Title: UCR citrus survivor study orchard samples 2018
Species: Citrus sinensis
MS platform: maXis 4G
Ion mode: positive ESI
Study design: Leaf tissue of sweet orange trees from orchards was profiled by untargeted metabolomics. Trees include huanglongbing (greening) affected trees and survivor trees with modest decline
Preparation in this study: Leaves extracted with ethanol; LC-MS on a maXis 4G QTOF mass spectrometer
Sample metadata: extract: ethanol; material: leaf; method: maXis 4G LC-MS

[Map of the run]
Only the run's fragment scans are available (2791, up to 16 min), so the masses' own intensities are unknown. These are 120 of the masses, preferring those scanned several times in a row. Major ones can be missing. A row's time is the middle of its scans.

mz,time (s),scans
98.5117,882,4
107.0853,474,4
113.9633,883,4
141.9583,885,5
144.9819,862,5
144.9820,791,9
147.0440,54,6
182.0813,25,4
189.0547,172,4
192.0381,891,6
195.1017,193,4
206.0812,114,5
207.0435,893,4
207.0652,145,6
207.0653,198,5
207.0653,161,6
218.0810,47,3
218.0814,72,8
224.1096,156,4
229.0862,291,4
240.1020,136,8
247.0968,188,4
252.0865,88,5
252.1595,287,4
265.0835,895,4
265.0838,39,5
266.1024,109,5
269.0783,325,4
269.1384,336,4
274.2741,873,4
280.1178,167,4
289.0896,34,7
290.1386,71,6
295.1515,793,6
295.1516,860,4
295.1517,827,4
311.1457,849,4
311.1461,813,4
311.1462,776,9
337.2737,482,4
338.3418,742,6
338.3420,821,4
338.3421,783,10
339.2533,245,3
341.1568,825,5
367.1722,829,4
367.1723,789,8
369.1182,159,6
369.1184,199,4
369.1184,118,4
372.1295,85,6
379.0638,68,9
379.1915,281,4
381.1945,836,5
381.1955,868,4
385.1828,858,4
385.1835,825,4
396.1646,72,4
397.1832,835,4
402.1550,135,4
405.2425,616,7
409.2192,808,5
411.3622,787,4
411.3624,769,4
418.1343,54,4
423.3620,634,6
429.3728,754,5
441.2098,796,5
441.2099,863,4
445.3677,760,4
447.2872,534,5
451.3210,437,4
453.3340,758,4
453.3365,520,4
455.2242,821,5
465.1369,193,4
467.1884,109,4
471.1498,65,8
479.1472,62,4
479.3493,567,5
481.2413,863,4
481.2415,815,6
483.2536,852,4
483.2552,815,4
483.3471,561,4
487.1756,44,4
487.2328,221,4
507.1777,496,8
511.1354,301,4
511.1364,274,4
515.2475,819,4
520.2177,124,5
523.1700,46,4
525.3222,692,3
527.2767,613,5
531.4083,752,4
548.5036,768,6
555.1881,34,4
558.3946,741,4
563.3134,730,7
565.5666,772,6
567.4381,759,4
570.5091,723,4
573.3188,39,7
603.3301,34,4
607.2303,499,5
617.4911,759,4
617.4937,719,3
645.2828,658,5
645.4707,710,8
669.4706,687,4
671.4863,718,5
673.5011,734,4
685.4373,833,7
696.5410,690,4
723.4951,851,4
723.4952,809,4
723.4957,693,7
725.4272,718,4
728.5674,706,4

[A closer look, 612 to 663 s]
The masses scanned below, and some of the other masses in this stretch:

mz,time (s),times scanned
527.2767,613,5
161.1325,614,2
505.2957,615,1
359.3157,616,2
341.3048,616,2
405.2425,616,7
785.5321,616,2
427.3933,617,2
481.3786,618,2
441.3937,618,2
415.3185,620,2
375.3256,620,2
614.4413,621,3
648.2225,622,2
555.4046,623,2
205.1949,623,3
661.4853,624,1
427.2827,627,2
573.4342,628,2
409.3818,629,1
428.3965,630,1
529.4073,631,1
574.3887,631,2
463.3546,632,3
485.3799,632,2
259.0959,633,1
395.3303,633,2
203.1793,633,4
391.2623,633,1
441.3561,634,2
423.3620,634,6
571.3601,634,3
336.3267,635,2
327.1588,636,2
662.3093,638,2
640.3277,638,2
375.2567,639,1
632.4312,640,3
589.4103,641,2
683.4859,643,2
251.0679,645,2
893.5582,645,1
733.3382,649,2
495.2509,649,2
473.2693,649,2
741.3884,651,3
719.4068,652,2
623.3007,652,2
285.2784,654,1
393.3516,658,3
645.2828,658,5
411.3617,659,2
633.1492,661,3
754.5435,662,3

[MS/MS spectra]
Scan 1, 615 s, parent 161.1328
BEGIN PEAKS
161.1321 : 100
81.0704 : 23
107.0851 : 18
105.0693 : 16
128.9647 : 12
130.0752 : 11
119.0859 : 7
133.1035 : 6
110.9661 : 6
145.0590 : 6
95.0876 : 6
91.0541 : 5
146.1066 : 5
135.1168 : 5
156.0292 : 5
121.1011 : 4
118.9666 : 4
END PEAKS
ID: Composition C12H17+; not identified further. Confidence 0.98.
Annotated peaks: 81.0704 = C6H9+ | 91.0541 = C7H7+ | 105.0693 = C8H9+ | 107.0851 = C8H11+ | 119.0859 = C9H11+ | 121.1011 = C9H13+ | 135.1168 = C10H15+ | 161.1321 = precursor

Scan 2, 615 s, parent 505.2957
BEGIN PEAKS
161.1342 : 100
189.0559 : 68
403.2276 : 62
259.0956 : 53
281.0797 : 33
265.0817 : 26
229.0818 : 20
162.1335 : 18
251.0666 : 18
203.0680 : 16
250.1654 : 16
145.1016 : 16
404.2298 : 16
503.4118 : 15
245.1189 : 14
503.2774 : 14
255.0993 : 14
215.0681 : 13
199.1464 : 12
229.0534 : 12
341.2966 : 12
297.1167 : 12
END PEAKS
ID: By mass alone: 145.1016 C11H13+. Formula: undetermined. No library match.

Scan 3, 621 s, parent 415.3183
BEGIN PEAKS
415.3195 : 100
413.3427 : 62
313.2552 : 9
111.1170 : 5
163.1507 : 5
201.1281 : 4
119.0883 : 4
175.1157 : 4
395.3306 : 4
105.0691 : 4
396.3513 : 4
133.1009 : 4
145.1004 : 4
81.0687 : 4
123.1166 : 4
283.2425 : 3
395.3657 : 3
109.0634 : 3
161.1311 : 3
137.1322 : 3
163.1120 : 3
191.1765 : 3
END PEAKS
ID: By mass alone: 145.1004 C11H13+, 133.1009 C10H13+, 123.1166 C9H15+, 111.1170 C8H15+, 105.0691 C8H9+. Formula: undetermined. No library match.

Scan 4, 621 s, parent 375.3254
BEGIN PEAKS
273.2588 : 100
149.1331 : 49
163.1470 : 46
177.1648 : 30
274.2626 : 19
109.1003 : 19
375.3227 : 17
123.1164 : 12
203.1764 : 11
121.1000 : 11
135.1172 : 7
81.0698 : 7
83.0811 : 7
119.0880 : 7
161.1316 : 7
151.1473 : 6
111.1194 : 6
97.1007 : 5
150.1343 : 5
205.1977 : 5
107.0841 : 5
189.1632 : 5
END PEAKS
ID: By mass alone: 161.1316 C12H17+, 151.1473 C11H19+, 135.1172 C10H15+, 123.1164 C9H15+, 109.1003 C8H13+, 97.1007 C7H13+, 81.0698 C6H9+. Formula: undetermined. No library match.

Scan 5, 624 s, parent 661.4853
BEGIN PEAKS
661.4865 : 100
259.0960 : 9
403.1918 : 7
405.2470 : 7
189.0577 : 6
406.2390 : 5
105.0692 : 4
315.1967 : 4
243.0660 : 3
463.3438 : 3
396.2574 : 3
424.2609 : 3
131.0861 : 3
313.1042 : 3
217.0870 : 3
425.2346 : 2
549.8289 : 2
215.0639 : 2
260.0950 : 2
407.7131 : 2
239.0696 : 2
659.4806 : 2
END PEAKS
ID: By mass alone: 105.0692 C8H9+. Formula: undetermined. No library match.

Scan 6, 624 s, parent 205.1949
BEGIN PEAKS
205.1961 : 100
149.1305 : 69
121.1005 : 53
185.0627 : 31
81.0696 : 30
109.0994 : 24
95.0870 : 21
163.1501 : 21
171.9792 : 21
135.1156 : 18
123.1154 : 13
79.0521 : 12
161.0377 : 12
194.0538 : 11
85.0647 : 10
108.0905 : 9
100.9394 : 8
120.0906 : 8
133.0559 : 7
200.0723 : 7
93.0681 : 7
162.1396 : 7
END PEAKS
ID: Composition C15H25+; not identified further.

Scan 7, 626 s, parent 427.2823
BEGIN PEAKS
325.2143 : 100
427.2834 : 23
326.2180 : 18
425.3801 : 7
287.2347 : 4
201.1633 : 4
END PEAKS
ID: C25H40NaO4+; most likely C25H40O4 as [M+Na]+. No structure assigned. Confidence 0.91.
Annotated peaks: 201.1633 = C15H21+ | 287.2347 = C18H32NaO+ | 427.2834 = precursor
Structure candidates for C25H40O4 [M+Na]+, most likely first: CCC(C)C(=O)OC1CC(C)CC2C(C)=CC(C)C(CCC3CCCC(=O)O3)C12 6% | CCC(C)C(=O)OC12CC3CC(C4(O)CCCC4)(C1)CC(C1(O)CCCC1)(C3)C2 4% | not listed 90%

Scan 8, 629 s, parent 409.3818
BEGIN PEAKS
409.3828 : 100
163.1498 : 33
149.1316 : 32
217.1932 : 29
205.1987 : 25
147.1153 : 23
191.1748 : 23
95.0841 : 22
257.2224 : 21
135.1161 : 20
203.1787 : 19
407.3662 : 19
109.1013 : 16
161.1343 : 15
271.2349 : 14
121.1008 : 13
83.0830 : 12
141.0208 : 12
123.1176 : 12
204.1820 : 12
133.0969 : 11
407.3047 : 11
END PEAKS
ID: Tentative composition C30H49+.

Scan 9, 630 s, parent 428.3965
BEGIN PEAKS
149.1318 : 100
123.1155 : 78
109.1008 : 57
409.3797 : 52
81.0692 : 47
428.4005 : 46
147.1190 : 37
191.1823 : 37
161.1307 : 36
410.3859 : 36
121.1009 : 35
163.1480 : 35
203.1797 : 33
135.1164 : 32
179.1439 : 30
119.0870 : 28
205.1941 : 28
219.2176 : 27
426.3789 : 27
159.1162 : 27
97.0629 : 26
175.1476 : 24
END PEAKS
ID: Composition C30H51O+; not identified further. What was isolated is the M+1 isotope of that ion.

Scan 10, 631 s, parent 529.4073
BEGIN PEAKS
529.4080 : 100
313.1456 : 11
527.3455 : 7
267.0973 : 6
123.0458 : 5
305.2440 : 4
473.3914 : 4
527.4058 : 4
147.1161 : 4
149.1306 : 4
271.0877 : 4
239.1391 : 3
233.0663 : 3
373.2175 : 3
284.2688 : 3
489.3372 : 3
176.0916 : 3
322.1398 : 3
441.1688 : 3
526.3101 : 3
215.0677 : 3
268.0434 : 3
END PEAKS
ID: By mass alone: 147.1161 C11H15+. Formula: undetermined. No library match.

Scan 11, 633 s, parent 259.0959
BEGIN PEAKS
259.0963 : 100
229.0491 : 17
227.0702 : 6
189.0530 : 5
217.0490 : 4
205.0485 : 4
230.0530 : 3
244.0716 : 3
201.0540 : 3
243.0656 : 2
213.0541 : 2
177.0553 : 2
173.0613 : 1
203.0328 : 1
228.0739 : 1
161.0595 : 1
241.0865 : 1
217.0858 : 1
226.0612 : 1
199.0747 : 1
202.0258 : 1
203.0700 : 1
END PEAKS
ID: Composition C15H15O4+; not identified further. Confidence 1.00. Class: Coumarins and derivatives.
Annotated peaks: 161.0595 = C10H9O2+ | 177.0553 = C10H9O3+ | 199.0747 = C13H11O2+ | 201.0540 = C12H9O3+ | 203.0328 = C11H7O4+ | 203.0700 = C12H11O3+ | 205.0485 = C11H9O4+ | 213.0541 = C13H9O3+ | 217.0490 = C12H9O4+ | 217.0858 = C13H13O3+ | 227.0702 = C14H11O3+ | 229.0491 = C13H9O4+ | 241.0865 = C15H13O3+ | 243.0656 = C14H11O4+ | 244.0716 = C14H12O4+• | 259.0963 = precursor

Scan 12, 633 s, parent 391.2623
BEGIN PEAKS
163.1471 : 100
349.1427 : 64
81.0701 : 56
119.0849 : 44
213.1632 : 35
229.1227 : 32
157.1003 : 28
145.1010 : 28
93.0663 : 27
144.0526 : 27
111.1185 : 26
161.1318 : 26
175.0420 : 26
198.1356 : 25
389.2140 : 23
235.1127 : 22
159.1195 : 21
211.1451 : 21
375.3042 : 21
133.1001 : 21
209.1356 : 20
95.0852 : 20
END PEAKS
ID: By mass alone: 163.1471 C12H19+, 161.1318 C12H17+, 157.1003 C12H13+, 145.1010 C11H13+, 119.0849 C9H11+, 95.0852 C7H11+, 81.0701 C6H9+. Formula: undetermined. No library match.

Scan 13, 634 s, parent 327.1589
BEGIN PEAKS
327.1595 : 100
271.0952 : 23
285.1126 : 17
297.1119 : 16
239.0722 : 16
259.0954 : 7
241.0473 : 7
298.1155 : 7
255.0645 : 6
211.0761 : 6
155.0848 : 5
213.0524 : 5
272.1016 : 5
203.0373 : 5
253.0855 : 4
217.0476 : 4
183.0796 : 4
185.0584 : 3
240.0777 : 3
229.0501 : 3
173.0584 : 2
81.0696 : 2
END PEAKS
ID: C20H23O4+; most likely C20H22O4 as [M+H]+. No structure assigned. Confidence 0.98.
Annotated peaks: 81.0696 = C6H9+ | 155.0848 = C12H11+ | 173.0584 = C11H9O2+ | 183.0796 = C13H11O+ | 229.0501 = C13H9O4+ | 253.0855 = C16H13O3+ | 255.0645 = C15H11O4+ | 259.0954 = C15H15O4+ | 271.0952 = C16H15O4+ | 285.1126 = C17H17O4+ | 297.1119 = C18H17O4+ | 327.1595 = precursor
Structure candidates for C20H22O4 [M+H]+, most likely first: Dentatin, C=CC(C)(C)c1c2c(c(OC)c3ccc(=O)oc13)C=CC(C)(C)O2 29% | C=CC(C)(C)c1c(OC)c2c(c3ccc(=O)oc13)OC(C)(C)C=C2 17% | not listed 54%

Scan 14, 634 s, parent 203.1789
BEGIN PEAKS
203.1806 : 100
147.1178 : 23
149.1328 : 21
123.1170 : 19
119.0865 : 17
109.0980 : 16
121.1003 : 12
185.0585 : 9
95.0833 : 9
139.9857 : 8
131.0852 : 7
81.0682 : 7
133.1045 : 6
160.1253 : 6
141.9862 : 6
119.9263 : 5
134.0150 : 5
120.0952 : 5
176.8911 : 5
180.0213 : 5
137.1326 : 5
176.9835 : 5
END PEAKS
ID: Composition C15H23+; not identified further.

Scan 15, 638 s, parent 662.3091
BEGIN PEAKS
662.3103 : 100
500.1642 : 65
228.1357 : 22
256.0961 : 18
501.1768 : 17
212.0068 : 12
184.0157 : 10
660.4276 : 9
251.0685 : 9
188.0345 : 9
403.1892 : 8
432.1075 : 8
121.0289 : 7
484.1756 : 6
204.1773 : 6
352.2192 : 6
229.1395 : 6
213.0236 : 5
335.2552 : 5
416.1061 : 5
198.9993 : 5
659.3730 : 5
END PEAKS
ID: Formula: undetermined. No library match.

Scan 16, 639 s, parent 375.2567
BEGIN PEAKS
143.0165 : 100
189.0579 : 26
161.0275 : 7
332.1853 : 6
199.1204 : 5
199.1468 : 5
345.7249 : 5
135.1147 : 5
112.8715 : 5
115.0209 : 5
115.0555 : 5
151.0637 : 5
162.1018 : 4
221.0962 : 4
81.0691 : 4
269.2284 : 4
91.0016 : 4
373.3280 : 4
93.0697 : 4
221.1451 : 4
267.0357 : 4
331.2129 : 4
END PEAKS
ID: Tentative composition C20H39O4S+. Confidence 0.53.
Annotated peaks: 81.0691 = C6H9+ | 91.0016 = C2H3O4+ | 115.0209 = C5H7OS+ | 143.0165 = C6H7O2S+ | 189.0579 = C8H13O3S+ | 269.2284 = C17H33S+

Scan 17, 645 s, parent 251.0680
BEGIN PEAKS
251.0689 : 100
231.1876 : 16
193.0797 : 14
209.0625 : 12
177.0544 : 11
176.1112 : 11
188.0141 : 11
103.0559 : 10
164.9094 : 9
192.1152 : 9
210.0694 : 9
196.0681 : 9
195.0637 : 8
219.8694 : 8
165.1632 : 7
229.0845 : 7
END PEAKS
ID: Composition C14H12NaO3+; not identified further. This ion alone may not settle the call.

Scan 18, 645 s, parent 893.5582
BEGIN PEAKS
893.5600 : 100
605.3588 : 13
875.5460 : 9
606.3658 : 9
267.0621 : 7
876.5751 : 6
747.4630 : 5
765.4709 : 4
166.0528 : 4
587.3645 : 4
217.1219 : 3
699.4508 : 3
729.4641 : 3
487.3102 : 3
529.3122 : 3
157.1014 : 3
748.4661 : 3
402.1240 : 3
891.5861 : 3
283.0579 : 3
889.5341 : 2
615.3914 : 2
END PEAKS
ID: Mass differences fit H2O to 875.5460. By mass alone: 157.1014 C12H13+. Formula: undetermined. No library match.

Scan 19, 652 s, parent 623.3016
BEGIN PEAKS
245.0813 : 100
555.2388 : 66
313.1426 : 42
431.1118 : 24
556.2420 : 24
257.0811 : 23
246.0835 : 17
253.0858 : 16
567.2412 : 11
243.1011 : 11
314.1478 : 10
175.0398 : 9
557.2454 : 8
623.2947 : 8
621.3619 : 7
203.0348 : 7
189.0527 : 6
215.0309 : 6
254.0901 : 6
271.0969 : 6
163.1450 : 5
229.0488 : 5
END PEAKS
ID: C39H43O7+; most likely C39H42O7 as [M+H]+. No structure assigned. Confidence 0.92.
Annotated peaks: 229.0488 = C13H9O4+ | 243.1011 = C15H15O3+ | 245.0813 = C14H13O4+ | 253.0858 = C16H13O3+ | 257.0811 = C15H13O4+ | 271.0969 = C16H15O4+ | 313.1426 = C19H21O4+ | 431.1118 = C25H19O7+ | 555.2388 = C34H35O7+ | 623.2947 = precursor

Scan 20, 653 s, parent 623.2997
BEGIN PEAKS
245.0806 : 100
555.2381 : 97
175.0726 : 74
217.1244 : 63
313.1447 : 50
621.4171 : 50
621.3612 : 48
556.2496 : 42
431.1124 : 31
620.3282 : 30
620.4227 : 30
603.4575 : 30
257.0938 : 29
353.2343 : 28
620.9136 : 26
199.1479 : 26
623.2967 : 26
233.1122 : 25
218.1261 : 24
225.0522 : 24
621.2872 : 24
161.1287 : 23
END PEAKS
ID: Composition C39H43O7+; not identified further. This scan alone may not settle the call.

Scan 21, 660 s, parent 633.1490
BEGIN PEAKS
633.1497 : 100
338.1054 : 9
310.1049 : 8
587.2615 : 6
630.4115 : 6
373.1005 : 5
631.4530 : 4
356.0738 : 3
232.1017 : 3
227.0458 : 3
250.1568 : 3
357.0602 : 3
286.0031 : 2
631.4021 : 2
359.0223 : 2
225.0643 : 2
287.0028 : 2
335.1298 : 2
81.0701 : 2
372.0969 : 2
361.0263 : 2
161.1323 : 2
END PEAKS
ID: By mass alone: 161.1323 C12H17+, 81.0701 C6H9+. Formula: undetermined. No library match.

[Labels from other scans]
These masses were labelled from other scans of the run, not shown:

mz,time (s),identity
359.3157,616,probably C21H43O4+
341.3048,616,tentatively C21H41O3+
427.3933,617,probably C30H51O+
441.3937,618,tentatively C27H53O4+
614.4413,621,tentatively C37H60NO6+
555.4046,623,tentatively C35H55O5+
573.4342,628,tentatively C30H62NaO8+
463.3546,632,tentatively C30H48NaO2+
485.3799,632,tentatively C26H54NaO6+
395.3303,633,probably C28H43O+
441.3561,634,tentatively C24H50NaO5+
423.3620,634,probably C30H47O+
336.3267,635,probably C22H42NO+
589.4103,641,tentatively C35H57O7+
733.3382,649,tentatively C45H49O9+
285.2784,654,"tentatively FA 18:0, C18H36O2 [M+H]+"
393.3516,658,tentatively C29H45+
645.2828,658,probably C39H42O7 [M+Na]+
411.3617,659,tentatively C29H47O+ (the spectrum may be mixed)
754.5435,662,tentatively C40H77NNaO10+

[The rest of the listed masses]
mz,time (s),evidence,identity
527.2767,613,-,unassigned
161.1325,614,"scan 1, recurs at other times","C12H17+ (perhaps background, or a peak's tail)"
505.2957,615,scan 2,unassigned
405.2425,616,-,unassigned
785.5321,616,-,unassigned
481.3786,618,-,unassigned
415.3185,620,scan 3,unassigned
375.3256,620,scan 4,unassigned
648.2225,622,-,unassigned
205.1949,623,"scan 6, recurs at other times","probably C15H25+ (perhaps background, or a peak's tail)"
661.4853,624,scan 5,unassigned
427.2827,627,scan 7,probably C25H40O4 [M+Na]+
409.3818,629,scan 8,tentatively C30H49+
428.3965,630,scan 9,perhaps an isotope peak of C30H51O+
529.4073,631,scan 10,unassigned
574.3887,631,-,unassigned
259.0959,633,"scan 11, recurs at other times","C15H15O4+ (perhaps background, or a peak's tail)"
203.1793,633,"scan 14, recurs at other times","probably C15H23+ (perhaps background, or a peak's tail)"
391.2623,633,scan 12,unassigned
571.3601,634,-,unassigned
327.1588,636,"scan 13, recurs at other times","probably C20H22O4 [M+H]+ (perhaps background, or a peak's tail)"
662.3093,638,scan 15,unassigned
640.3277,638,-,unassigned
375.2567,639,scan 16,tentatively C20H39O4S+
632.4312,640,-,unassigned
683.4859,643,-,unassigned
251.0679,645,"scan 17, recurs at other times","probably C14H12NaO3+ (perhaps background, or a peak's tail)"
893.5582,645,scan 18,unassigned
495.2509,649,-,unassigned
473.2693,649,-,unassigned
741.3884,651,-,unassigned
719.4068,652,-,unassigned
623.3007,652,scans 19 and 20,probably C39H42O7 [M+H]+
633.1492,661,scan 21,unassigned